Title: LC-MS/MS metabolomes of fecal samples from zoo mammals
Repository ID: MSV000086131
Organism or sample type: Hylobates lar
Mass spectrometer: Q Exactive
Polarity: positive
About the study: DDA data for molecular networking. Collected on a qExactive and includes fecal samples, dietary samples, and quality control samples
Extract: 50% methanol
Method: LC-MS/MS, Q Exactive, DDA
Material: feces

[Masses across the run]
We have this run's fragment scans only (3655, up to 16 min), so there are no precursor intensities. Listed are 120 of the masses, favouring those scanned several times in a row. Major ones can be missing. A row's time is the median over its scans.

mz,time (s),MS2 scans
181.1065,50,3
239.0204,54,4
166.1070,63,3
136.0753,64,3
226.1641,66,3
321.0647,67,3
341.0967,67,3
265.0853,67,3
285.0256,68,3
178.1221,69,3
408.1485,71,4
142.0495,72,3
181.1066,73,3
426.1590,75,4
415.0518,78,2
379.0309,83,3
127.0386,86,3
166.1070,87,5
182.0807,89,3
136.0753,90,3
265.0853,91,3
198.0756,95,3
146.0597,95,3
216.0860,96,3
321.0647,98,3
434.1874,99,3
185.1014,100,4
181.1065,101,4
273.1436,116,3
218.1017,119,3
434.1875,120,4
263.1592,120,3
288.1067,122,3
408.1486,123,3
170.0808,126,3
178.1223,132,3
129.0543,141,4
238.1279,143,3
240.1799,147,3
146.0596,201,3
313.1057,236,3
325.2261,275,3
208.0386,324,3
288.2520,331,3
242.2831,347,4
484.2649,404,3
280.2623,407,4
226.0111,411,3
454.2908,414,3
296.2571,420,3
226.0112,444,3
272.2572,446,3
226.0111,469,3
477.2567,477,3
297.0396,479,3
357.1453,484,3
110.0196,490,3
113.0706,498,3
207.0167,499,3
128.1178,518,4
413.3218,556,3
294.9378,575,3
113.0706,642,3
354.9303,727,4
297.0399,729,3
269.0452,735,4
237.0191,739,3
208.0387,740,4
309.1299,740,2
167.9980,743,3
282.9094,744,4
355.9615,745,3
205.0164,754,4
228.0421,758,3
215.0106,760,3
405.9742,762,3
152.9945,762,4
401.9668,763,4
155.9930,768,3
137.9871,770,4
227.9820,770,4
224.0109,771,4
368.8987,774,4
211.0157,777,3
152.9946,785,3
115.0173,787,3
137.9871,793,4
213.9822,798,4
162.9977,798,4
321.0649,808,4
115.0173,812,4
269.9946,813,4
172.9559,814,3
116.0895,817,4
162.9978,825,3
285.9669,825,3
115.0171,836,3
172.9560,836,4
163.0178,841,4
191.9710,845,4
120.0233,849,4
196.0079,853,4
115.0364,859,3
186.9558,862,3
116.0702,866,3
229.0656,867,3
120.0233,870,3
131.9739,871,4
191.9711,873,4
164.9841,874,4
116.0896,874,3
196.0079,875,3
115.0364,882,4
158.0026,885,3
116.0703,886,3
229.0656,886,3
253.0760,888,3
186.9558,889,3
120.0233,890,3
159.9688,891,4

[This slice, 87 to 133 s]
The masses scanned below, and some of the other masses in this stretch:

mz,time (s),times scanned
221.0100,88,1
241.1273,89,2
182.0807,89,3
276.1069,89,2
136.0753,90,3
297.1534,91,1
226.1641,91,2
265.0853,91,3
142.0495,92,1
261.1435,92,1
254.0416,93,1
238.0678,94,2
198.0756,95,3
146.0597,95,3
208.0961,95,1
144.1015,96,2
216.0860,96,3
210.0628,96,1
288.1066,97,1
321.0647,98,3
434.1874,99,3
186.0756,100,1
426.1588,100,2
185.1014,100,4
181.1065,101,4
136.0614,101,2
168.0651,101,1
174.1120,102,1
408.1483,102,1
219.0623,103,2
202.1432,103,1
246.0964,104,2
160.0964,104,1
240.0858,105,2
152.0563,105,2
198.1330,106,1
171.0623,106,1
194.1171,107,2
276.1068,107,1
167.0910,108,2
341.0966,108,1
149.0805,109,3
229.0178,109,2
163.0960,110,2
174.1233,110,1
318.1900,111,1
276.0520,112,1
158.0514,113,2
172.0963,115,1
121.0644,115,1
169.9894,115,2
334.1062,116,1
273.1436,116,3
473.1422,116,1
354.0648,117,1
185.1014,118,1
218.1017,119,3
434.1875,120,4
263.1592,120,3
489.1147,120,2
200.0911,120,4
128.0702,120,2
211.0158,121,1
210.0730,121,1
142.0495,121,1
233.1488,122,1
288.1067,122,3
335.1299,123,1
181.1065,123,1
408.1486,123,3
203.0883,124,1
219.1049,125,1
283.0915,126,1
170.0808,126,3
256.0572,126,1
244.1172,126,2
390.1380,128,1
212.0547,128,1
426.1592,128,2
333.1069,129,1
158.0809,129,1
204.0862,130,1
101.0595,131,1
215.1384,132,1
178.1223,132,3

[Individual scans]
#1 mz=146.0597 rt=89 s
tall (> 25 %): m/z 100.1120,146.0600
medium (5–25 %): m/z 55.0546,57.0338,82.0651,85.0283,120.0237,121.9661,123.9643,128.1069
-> Best ion formula, uncertain: C9H8NO+.

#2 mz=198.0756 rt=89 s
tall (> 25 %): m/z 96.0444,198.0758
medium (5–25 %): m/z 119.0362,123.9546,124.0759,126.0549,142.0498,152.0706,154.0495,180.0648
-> Best ion formula, uncertain: C9H12NO4+.
Peaks: 96.0444 C5H6NO+ (C4H6O3 lost) | 119.0362 C7H5NO+• | 124.0759 C7H10NO+ (C2H2O3 lost) | 126.0549 C6H8NO2+ (C3H4O2 lost) | 142.0498 C6H8NO3+ (C3H4O lost) | 152.0706 C8H10NO2+ (CH2O2 lost) | 154.0495 C7H8NO3+ (C2H4O lost) | 180.0648 C9H10NO3+ (H2O lost) | 198.0758 C9H12NO4+ precursor

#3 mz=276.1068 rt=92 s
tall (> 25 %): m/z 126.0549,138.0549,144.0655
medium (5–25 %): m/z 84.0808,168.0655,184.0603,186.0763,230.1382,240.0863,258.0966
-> Ion formula C11H18NO7+; adduct and structure open.
Peaks: 84.0808 C5H10N+ (C6H8O7 lost) | 126.0549 C6H8NO2+ (C5H10O5 lost) | 138.0549 C7H8NO2+ (C4H10O5 lost) | 144.0655 C6H10NO3+ (C5H8O4 lost) | 168.0655 C8H10NO3+ (C3H8O4 lost) | 184.0603 C8H10NO4+ (C3H8O3 lost) | 186.0763 C8H12NO4+ (C3H6O3 lost) | 240.0863 C11H14NO5+ (2 H2O lost) | 258.0966 C11H16NO6+ (H2O lost)

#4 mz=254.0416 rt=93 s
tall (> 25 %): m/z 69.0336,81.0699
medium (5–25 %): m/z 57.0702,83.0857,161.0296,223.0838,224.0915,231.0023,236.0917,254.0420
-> Best ion formula, uncertain: C12H9NNaO4+. Another ion of the same compound would help confirm this.
Peaks: 69.0336 C4H5O+ (C8H4NNaO3 lost) | 254.0420 C12H9NNaO4+ precursor

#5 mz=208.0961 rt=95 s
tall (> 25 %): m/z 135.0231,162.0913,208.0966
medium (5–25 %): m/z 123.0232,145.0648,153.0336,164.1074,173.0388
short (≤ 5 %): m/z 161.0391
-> C11H14NO3+; most likely C11H13NO3 as [M+H]+. No structure assigned.
Peaks: 145.0648 C10H9O+ (CH5NO2 lost) | 162.0913 C10H12NO+ (CH2O2 lost) | 164.1074 C10H14NO+ (CO2 lost) | 208.0966 C11H14NO3+ precursor

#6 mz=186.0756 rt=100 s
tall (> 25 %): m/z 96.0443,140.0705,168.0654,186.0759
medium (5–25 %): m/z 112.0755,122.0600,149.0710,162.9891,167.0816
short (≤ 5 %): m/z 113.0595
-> C8H12NO4+; most likely C8H11NO4 as [M+H]+. No structure assigned.
Peaks: 96.0443 C5H6NO+ (C3H6O3 lost) | 112.0755 C6H10NO+ (C2H2O3 lost) | 113.0595 C6H9O2+ (C2H3NO2 lost) | 122.0600 C7H8NO+ (CH2O2 + H2O lost) | 140.0705 C7H10NO2+ (CH2O2 lost) | 168.0654 C8H10NO3+ (H2O lost) | 186.0759 C8H12NO4+ precursor

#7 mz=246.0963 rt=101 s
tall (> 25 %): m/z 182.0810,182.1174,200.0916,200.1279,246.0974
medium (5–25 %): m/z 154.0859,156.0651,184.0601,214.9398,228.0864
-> C10H16NO6+; most likely C10H15NO6 as [M+H]+. No structure assigned. Class: Carboxylic acids and derivatives.
Peaks: 154.0859 C8H12NO2+ (C2H4O4 lost) | 156.0651 C7H10NO3+ (C3H6O3 lost) | 182.0810 C9H12NO3+ (CH2O2 + H2O lost) | 184.0601 C8H10NO4+ (C2H6O2 lost) | 200.0916 C9H14NO4+ (CH2O2 lost) | 228.0864 C10H14NO5+ (H2O lost) | 246.0974 C10H16NO6+ precursor

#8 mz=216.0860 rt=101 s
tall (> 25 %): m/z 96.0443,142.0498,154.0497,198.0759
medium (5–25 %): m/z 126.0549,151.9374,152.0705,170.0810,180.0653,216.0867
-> C9H14NO5+; most likely C9H13NO5 as [M+H]+. No structure assigned.
Peaks: 96.0443 C5H6NO+ (C4H8O4 lost) | 126.0549 C6H8NO2+ (C3H6O3 lost) | 142.0498 C6H8NO3+ (C3H6O2 lost) | 152.0705 C8H10NO2+ (CH2O2 + H2O lost) | 154.0497 C7H8NO3+ (C2H6O2 lost) | 170.0810 C8H12NO3+ (CH2O2 lost) | 180.0653 C9H10NO3+ (2 H2O lost) | 198.0759 C9H12NO4+ (H2O lost) | 216.0867 C9H14NO5+ precursor
Chance of each structure for C9H13NO5 [M+H]+: O=C1C2CCC(O2)C(=O)N1CC(O)CO 38% | O=C1C2CCC(O2)C(=O)N1C(CO)CO 7% | CC1CC(=O)N(C(C(=O)O)C(C)O)C1=O 4% | something else 51%

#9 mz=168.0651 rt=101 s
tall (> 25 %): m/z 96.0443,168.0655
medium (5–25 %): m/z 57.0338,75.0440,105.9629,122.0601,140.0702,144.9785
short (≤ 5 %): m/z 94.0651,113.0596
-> Appears at about the same time as scan 6, and the two masses fit one molecule, C8H11NO4, as [M+H]+ there and [M+H-H2O]+ here. That would make the ion C8H10NO3+.
Peaks: 57.0338 C3H5O+ (C5H5NO2 lost) | 75.0440 C3H7O2+ (C5H3NO lost) | 94.0651 C6H8N+ (C2H2O3 lost) | 96.0443 C5H6NO+ (C3H4O2 lost) | 113.0596 C6H9O2+ (C2HNO lost) | 122.0601 C7H8NO+ (CH2O2 lost) | 140.0702 C7H10NO2+ (CO lost) | 168.0655 C8H10NO3+ precursor

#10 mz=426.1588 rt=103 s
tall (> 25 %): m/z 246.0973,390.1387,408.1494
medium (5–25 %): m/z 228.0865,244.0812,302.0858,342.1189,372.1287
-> Ion formula C16H28NO12+; adduct and structure open.
Peaks: 228.0865 C10H14NO5+ (C6H14O7 lost) | 244.0812 C10H14NO6+ (C6H14O6 lost) | 246.0973 C10H16NO6+ (C6H12O6 lost) | 342.1189 C15H20NO8+ | 372.1287 C16H22NO9+ (3 H2O lost) | 390.1387 C16H24NO10+ (2 H2O lost) | 408.1494 C16H26NO11+ (H2O lost)

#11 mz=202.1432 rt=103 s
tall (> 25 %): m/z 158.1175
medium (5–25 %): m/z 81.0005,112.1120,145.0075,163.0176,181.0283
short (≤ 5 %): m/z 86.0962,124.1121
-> Ion formula C10H20NO3+; adduct and structure open.
Peaks: 86.0962 C5H12N+ (C5H8O3 lost) | 112.1120 C7H14N+ (C3H6O3 lost) | 124.1121 C8H14N+ (C2H6O3 lost) | 158.1175 C8H16NO2+ (C2H4O lost)

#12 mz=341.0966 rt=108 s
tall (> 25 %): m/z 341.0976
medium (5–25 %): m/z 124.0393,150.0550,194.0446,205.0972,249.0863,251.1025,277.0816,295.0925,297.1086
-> C14H17N2O8+; most likely C14H16N2O8 as [M+H]+. No structure assigned. Class: Carboxylic acids and derivatives.
Peaks: 124.0393 C6H6NO2+ | 150.0550 C8H8NO2+ (C6H9NO6 lost) | 194.0446 C9H8NO4+ (C5H9NO4 lost) | 205.0972 C11H13N2O2+ (C3H4O6 lost) | 249.0863 C12H13N2O4+ (C2H4O4 lost) | 251.1025 C12H15N2O4+ (C2H2O4 lost) | 277.0816 C13H13N2O5+ (CH2O2 + H2O lost) | 295.0925 C13H15N2O6+ (CH2O2 lost) | 297.1086 C13H17N2O6+ (CO2 lost) | 341.0976 C14H17N2O8+ precursor
Chance of each structure for C14H16N2O8 [M+H]+: Glutamic acid-betaxanthin, O=C(O)CCC(NC=CC1=CC(C(=O)O)=NC(C(=O)O)C1)C(=O)O 30% | something else 70%

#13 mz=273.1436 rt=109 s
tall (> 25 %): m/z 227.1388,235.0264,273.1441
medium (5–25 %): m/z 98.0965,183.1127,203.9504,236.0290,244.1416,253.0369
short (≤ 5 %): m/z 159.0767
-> Ion formula C12H21N2O5+; adduct and structure open. Class: Carboxylic acids and derivatives.
Peaks: 98.0965 C6H12N+ (C6H9NO5 lost) | 159.0767 C6H11N2O3+ (C6H10O2 lost) | 183.1127 C9H15N2O2+ (C3H6O3 lost) | 227.1388 C11H19N2O3+ (CH2O2 lost) | 273.1441 C12H21N2O5+ precursor

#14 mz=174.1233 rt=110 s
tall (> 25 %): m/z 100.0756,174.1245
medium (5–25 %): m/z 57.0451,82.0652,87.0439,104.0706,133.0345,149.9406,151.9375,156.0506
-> C7H16N3O2+; most likely C7H15N3O2 as [M+H]+. No structure assigned.
Peaks: 57.0451 C2H5N2+ (C5H11NO2 lost) | 82.0652 C5H8N+ (C2H8N2O2 lost) | 87.0439 C4H7O2+ (C3H9N3 lost) | 100.0756 C5H10NO+ (C2H6N2O lost) | 104.0706 C4H10NO2+ (C3H6N2 lost) | 174.1245 C7H16N3O2+ precursor
Chance of each structure for C7H15N3O2 [M+H]+: CN=C(NC)NCCCC(=O)O (in silico) 22% | something else 78%

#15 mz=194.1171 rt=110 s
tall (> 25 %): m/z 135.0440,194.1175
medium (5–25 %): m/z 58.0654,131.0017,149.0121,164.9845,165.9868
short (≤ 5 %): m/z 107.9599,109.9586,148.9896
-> Best ion formula, uncertain: C11H16NO2+.

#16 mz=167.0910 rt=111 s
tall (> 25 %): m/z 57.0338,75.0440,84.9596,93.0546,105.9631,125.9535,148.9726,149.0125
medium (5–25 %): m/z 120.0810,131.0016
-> By mass alone: 93.0546 C3H9O3+, 75.0440 C3H7O2+. No formula scored well. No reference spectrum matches.

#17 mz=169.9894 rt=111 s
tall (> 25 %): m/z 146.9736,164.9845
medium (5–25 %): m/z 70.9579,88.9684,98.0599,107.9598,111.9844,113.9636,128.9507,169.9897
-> Reads as inorganic or metal-containing ion.

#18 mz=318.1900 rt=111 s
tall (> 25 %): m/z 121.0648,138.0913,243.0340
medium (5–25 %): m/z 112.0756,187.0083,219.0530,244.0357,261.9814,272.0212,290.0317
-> Best ion formula, uncertain: C15H28NO6+. This spectrum alone may not be enough to confirm it.
Peaks: 121.0648 C8H9O+

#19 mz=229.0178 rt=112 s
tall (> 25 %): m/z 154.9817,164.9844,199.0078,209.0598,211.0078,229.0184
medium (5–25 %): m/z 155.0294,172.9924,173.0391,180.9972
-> Mass differences fit H2O to 211.0078, CH2O to 199.0078. No formula scored well. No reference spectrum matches.

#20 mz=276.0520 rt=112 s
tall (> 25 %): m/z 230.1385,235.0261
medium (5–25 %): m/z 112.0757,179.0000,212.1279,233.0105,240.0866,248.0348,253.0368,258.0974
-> Likely iron adduct ion: FeC9H18NO5+.

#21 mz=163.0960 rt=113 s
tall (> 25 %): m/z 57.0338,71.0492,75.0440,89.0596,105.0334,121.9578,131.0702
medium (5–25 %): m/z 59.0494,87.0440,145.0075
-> C7H15O4+; most likely C7H14O4 as [M+H]+. No structure assigned.
Peaks: 57.0338 C3H5O+ (C4H10O3 lost) | 59.0494 C3H7O+ (C4H8O3 lost) | 71.0492 C4H7O+ (C3H8O3 lost) | 75.0440 C3H7O2+ (C4H8O2 lost) | 87.0440 C4H7O2+ (C3H8O2 lost) | 89.0596 C4H9O2+ (C3H6O2 lost) | 131.0702 C6H11O3+ (CH4O lost)

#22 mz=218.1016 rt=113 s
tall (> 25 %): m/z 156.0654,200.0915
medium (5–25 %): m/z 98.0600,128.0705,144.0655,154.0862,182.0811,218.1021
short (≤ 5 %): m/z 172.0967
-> Ion formula C9H16NO5+; adduct and structure open.
Peaks: 98.0600 C5H8NO+ (C4H8O4 lost) | 128.0705 C6H10NO2+ (C3H6O3 lost) | 144.0655 C6H10NO3+ (C3H6O2 lost) | 154.0862 C8H12NO2+ (CH2O2 + H2O lost) | 156.0654 C7H10NO3+ (C2H6O2 lost) | 172.0967 C8H14NO3+ (CH2O2 lost) | 182.0811 C9H12NO3+ (2 H2O lost) | 200.0915 C9H14NO4+ (H2O lost) | 218.1021 C9H16NO5+ precursor

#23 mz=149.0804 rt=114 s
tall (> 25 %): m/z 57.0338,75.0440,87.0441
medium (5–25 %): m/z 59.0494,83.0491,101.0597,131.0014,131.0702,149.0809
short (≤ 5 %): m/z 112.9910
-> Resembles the [M+H]+ spectrum of Ethylene glycol diglycidyl ether (C(COCC1CO1)OCC1CO1, m/z 175.0965); the precursor differs by -C2H2. Likely C6H12O4, observed as [M+H]+. The link is tentative.
Peaks: 57.0338 C3H5O+ (C3H8O3 lost) | 59.0494 C3H7O+ (C3H6O3 lost) | 75.0440 C3H7O2+ (C3H6O2 lost) | 83.0491 C5H7O+ | 87.0441 C4H7O2+ (C2H6O2 lost) | 101.0597 C5H9O2+ (CH4O2 lost) | 131.0702 C6H11O3+ (H2O lost) | 149.0809 C6H13O4+ precursor

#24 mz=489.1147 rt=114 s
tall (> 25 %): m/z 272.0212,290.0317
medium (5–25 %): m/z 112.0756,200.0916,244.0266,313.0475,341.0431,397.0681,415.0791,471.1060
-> Mass differences fit H2O to 471.1060. By mass alone: 112.0756 C6H10NO+. No formula scored well. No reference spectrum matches.

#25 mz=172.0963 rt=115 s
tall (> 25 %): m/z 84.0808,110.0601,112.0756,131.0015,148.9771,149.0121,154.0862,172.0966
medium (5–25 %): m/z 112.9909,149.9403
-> Ion formula C8H14NO3+; adduct and structure open. Another ion of the same compound would help confirm this.
Peaks: 84.0808 C5H10N+ (C3H4O3 lost) | 110.0601 C6H8NO+ (C2H6O2 lost) | 112.0756 C6H10NO+ (C2H4O2 lost) | 154.0862 C8H12NO2+ (H2O lost) | 172.0966 C8H14NO3+ precursor

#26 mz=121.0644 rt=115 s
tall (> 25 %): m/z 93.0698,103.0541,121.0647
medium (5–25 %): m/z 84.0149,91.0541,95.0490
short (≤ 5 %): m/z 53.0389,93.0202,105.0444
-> Ion formula C8H9O+; adduct and structure open. Class: Benzene and substituted derivatives.
Peaks: 53.0389 C4H5+ (C4H4O lost) | 91.0541 C7H7+ (CH2O lost) | 93.0698 C7H9+ (CO lost) | 95.0490 C6H7O+ (C2H2 lost) | 103.0541 C8H7+ (H2O lost) | 121.0647 C8H9O+ precursor

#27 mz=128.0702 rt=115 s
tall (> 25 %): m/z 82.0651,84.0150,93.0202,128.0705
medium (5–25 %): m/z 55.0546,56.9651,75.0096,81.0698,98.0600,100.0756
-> Best ion formula, uncertain: C6H10NO2+. May be an in-source fragment.
Peaks: 55.0546 C4H7+ (C2H3NO2 lost) | 82.0651 C5H8N+ (CH2O2 lost) | 98.0600 C5H8NO+ (CH2O lost) | 100.0756 C5H10NO+ (CO lost) | 128.0705 C6H10NO2+ precursor

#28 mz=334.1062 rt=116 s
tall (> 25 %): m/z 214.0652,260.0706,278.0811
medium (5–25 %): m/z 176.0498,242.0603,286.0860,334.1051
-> Best ion formula, uncertain: C12H20N3O6S+. A better scan would help confirm this.
Peaks: 214.0652 C8H12N3O2S+ (C4H8O4 lost) | 260.0706 C9H14N3O4S+ (C3H6O2 lost) | 278.0811 C9H16N3O5S+ (C3H4O lost) | 286.0860 C11H16N3O4S+ (CH4O2 lost) | 334.1051 C12H20N3O6S+ precursor

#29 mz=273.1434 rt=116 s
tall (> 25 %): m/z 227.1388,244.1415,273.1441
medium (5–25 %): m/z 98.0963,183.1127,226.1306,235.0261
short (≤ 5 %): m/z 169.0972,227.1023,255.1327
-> C12H21N2O5+; most likely C12H20N2O5 as [M+H]+. No structure assigned. Class: Carboxylic acids and derivatives.
Peaks: 98.0963 C6H12N+ (C6H9NO5 lost) | 169.0972 C8H13N2O2+ (C4H8O3 lost) | 183.1127 C9H15N2O2+ (C3H6O3 lost) | 227.1023 C10H15N2O4+ (C2H6O lost) | 227.1388 C11H19N2O3+ (CH2O2 lost) | 273.1441 C12H21N2O5+ precursor

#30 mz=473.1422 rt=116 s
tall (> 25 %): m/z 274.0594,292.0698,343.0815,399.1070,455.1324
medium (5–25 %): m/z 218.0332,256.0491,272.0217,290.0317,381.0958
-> Mass differences fit H2O to 455.1324. Candidate ion formulas, none certain: C16H31N2O10P2+ 0.40; C21H27N2NaO7P+ 0.11. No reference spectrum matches.

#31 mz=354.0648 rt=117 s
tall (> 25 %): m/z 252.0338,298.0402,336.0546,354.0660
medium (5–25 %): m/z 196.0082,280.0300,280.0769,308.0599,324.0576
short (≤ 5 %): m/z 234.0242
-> Mass differences fit H2O to 336.0546, CH2O2 to 308.0599. No formula scored well. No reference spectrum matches.

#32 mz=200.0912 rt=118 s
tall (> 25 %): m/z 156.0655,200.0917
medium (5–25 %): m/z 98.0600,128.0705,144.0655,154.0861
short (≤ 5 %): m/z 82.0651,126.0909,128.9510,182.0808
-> Ion formula C9H14NO4+; adduct and structure open.
Peaks: 82.0651 C5H8N+ (C4H6O4 lost) | 98.0600 C5H8NO+ (C4H6O3 lost) | 126.0909 C7H12NO+ (C2H2O3 lost) | 128.0705 C6H10NO2+ (C3H4O2 lost) | 144.0655 C6H10NO3+ (C3H4O lost) | 154.0861 C8H12NO2+ (CH2O2 lost) | 156.0655 C7H10NO3+ (C2H4O lost) | 182.0808 C9H12NO3+ (H2O lost) | 200.0917 C9H14NO4+ precursor

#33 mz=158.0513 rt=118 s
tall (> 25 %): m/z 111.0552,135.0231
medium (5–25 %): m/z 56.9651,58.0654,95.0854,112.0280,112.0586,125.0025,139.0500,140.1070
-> By mass alone: 111.0552 C5H7N2O+. No formula scored well. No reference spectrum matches.

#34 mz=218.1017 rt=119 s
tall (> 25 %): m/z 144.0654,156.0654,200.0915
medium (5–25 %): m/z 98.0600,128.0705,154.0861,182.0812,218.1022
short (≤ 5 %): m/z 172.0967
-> Ion formula C9H16NO5+; adduct and structure open.
Peaks: 98.0600 C5H8NO+ (C4H8O4 lost) | 128.0705 C6H10NO2+ (C3H6O3 lost) | 144.0654 C6H10NO3+ (C3H6O2 lost) | 154.0861 C8H12NO2+ (CH2O2 + H2O lost) | 156.0654 C7H10NO3+ (C2H6O2 lost) | 172.0967 C8H14NO3+ (CH2O2 lost) | 182.0812 C9H12NO3+ (2 H2O lost) | 200.0915 C9H14NO4+ (H2O lost) | 218.1022 C9H16NO5+ precursor

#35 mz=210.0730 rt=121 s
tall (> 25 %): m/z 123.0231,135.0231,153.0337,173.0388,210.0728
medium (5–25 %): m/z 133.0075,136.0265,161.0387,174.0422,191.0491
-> Ion formula C8H13NNaO4+; adduct and structure open. Another ion of the same compound would help confirm this. Much of the strong signal is not assigned to this ion.

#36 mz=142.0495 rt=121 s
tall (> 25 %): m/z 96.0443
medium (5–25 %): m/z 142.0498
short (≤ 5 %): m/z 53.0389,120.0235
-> Ion formula C6H8NO3+; adduct and structure open.
Peaks: 53.0389 C4H5+ (C2H3NO3 lost) | 96.0443 C5H6NO+ (CH2O2 lost) | 142.0498 C6H8NO3+ precursor

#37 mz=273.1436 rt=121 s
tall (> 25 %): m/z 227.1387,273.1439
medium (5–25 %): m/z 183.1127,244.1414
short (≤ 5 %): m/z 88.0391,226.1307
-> Ion formula C12H21N2O5+; adduct and structure open. Class: Carboxylic acids and derivatives.
Peaks: 88.0391 C3H6NO2+ (C9H15NO3 lost) | 183.1127 C9H15N2O2+ (C3H6O3 lost) | 227.1387 C11H19N2O3+ (CH2O2 lost) | 273.1439 C12H21N2O5+ precursor

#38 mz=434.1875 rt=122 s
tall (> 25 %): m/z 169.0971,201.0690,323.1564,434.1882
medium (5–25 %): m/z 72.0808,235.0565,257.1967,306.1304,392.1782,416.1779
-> C17H32N5O4S2+; most likely C17H31N5O4S2 as [M+H]+. No structure assigned. A better scan would help confirm this.
Peaks: 72.0808 C4H10N+ | 169.0971 C8H13N2O2+ | 257.1967 C12H25N4O2+ (C5H7NO2S2 lost) | 306.1304 C12H24N3O2S2+ (C5H8N2O2 lost) | 323.1564 C12H27N4O2S2+ (C5H5NO2 lost) | 392.1782 C15H30N5O3S2+ (C2H2O lost) | 416.1779 C17H30N5O3S2+ (H2O lost) | 434.1882 C17H32N5O4S2+ precursor

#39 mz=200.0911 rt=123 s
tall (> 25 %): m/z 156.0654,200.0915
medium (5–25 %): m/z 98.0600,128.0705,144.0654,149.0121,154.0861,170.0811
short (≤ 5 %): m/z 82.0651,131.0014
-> Ion formula C9H14NO4+; adduct and structure open. Class: Carboxylic acids and derivatives.
Peaks: 82.0651 C5H8N+ (C4H6O4 lost) | 98.0600 C5H8NO+ (C4H6O3 lost) | 128.0705 C6H10NO2+ (C3H4O2 lost) | 144.0654 C6H10NO3+ (C3H4O lost) | 154.0861 C8H12NO2+ (CH2O2 lost) | 156.0654 C7H10NO3+ (C2H4O lost) | 170.0811 C8H12NO3+ (CH2O lost) | 200.0915 C9H14NO4+ precursor

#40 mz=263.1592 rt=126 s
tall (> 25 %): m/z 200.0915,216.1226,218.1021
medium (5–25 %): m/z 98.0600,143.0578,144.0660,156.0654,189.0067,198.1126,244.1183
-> Best ion formula, uncertain: C11H23N2O5+. Another ion of the same compound would help confirm this.
Peaks: 98.0600 C5H8NO+ (C6H15NO4 lost) | 144.0660 C6H10NO3+ (C5H13NO2 lost) | 198.1126 C10H16NO3+ | 200.0915 C9H14NO4+ | 216.1226 C10H18NO4+ (CH5NO lost) | 218.1021 C9H16NO5+ (C2H7N lost)

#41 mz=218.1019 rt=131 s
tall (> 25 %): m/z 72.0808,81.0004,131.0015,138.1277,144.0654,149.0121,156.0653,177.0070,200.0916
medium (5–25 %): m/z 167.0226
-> C9H16NO5+; most likely C9H15NO5 as [M+H]+. No structure assigned.

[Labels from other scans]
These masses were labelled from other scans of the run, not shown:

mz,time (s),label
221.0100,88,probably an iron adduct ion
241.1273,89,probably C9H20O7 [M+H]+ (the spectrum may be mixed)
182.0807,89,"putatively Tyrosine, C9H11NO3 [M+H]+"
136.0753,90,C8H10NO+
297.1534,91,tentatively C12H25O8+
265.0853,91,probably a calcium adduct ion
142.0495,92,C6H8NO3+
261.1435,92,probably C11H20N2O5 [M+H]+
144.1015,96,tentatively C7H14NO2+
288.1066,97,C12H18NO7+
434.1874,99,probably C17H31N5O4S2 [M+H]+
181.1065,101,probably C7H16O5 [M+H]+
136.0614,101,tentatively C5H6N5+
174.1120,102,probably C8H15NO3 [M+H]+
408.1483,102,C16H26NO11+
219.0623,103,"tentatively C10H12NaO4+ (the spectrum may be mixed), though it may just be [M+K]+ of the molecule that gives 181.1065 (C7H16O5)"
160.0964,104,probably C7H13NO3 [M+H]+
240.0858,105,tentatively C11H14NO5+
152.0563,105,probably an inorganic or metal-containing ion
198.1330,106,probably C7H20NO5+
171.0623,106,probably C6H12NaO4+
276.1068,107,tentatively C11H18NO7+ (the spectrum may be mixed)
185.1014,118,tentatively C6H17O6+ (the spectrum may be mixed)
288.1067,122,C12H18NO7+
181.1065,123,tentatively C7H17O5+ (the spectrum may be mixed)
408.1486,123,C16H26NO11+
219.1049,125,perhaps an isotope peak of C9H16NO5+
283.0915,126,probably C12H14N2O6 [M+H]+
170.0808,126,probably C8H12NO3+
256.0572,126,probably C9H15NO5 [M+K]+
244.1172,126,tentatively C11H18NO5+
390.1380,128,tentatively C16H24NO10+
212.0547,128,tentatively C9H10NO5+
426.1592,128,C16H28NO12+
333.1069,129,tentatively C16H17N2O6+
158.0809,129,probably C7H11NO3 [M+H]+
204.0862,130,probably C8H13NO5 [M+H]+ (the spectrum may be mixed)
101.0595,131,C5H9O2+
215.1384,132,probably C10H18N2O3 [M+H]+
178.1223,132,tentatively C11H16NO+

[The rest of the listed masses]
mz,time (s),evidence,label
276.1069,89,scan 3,C11H18NO7+
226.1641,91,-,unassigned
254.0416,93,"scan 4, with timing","tentatively C12H9NNaO4+, though it may just be [M+K]+ of the molecule that gives 216.0860 (C9H13NO5)"
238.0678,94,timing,probably [M+Na]+ of the molecule that gives 216.0860 (C9H13NO5)
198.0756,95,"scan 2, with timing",probably [M+H-H2O]+ of the molecule that gives 216.0860 (C9H13NO5)
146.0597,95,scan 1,tentatively C9H8NO+
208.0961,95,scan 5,probably C11H13NO3 [M+H]+
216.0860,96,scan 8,probably C9H13NO5 [M+H]+
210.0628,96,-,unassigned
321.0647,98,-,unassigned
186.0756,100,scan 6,probably C8H11NO4 [M+H]+
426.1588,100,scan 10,C16H28NO12+
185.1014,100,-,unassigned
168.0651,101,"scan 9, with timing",probably [M+H-H2O]+ of the molecule that gives 186.0756 (C8H11NO4)
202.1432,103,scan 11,C10H20NO3+
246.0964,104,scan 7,probably C10H15NO6 [M+H]+
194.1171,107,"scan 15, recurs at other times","tentatively C11H16NO2+ (perhaps background, or a peak's tail)"
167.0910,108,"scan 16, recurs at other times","unassigned (perhaps background, or a peak's tail)"
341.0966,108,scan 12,probably C14H16N2O8 [M+H]+
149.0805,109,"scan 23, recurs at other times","probably C6H12O4 [M+H]+ (perhaps background, or a peak's tail)"
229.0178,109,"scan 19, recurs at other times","unassigned (perhaps background, or a peak's tail)"
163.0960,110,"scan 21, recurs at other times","probably C7H14O4 [M+H]+ (perhaps background, or a peak's tail)"
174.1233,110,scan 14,probably C7H15N3O2 [M+H]+
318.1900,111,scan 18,tentatively C15H28NO6+
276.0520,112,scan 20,probably an iron adduct ion
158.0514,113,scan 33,unassigned
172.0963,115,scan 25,probably C8H14NO3+
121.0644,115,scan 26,C8H9O+
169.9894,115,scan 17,probably an inorganic or metal-containing ion
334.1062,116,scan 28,tentatively C12H20N3O6S+
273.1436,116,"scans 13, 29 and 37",probably C12H20N2O5 [M+H]+
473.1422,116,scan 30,unassigned
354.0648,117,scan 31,unassigned
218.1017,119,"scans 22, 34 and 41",probably C9H15NO5 [M+H]+
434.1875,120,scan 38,probably C17H31N5O4S2 [M+H]+
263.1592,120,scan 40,tentatively C11H23N2O5+
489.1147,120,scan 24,unassigned
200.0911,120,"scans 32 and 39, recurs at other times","C9H14NO4+ (perhaps background, or a peak's tail)"
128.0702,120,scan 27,tentatively C6H10NO2+
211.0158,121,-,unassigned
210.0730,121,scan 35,probably C8H13NNaO4+ (the spectrum may be mixed)
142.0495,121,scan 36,C6H8NO3+
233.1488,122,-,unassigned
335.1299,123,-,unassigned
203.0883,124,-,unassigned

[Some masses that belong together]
- At 96 s, 3 masses probably come from one molecule, C9H13NO5: 216.0860 [M+H]+, 238.0678 [M+Na]+ and 198.0756 [M+H-H2O]+.
- At 100 s, 2 masses probably come from one molecule, C8H11NO4: 186.0756 [M+H]+ and 168.0651 [M+H-H2O]+.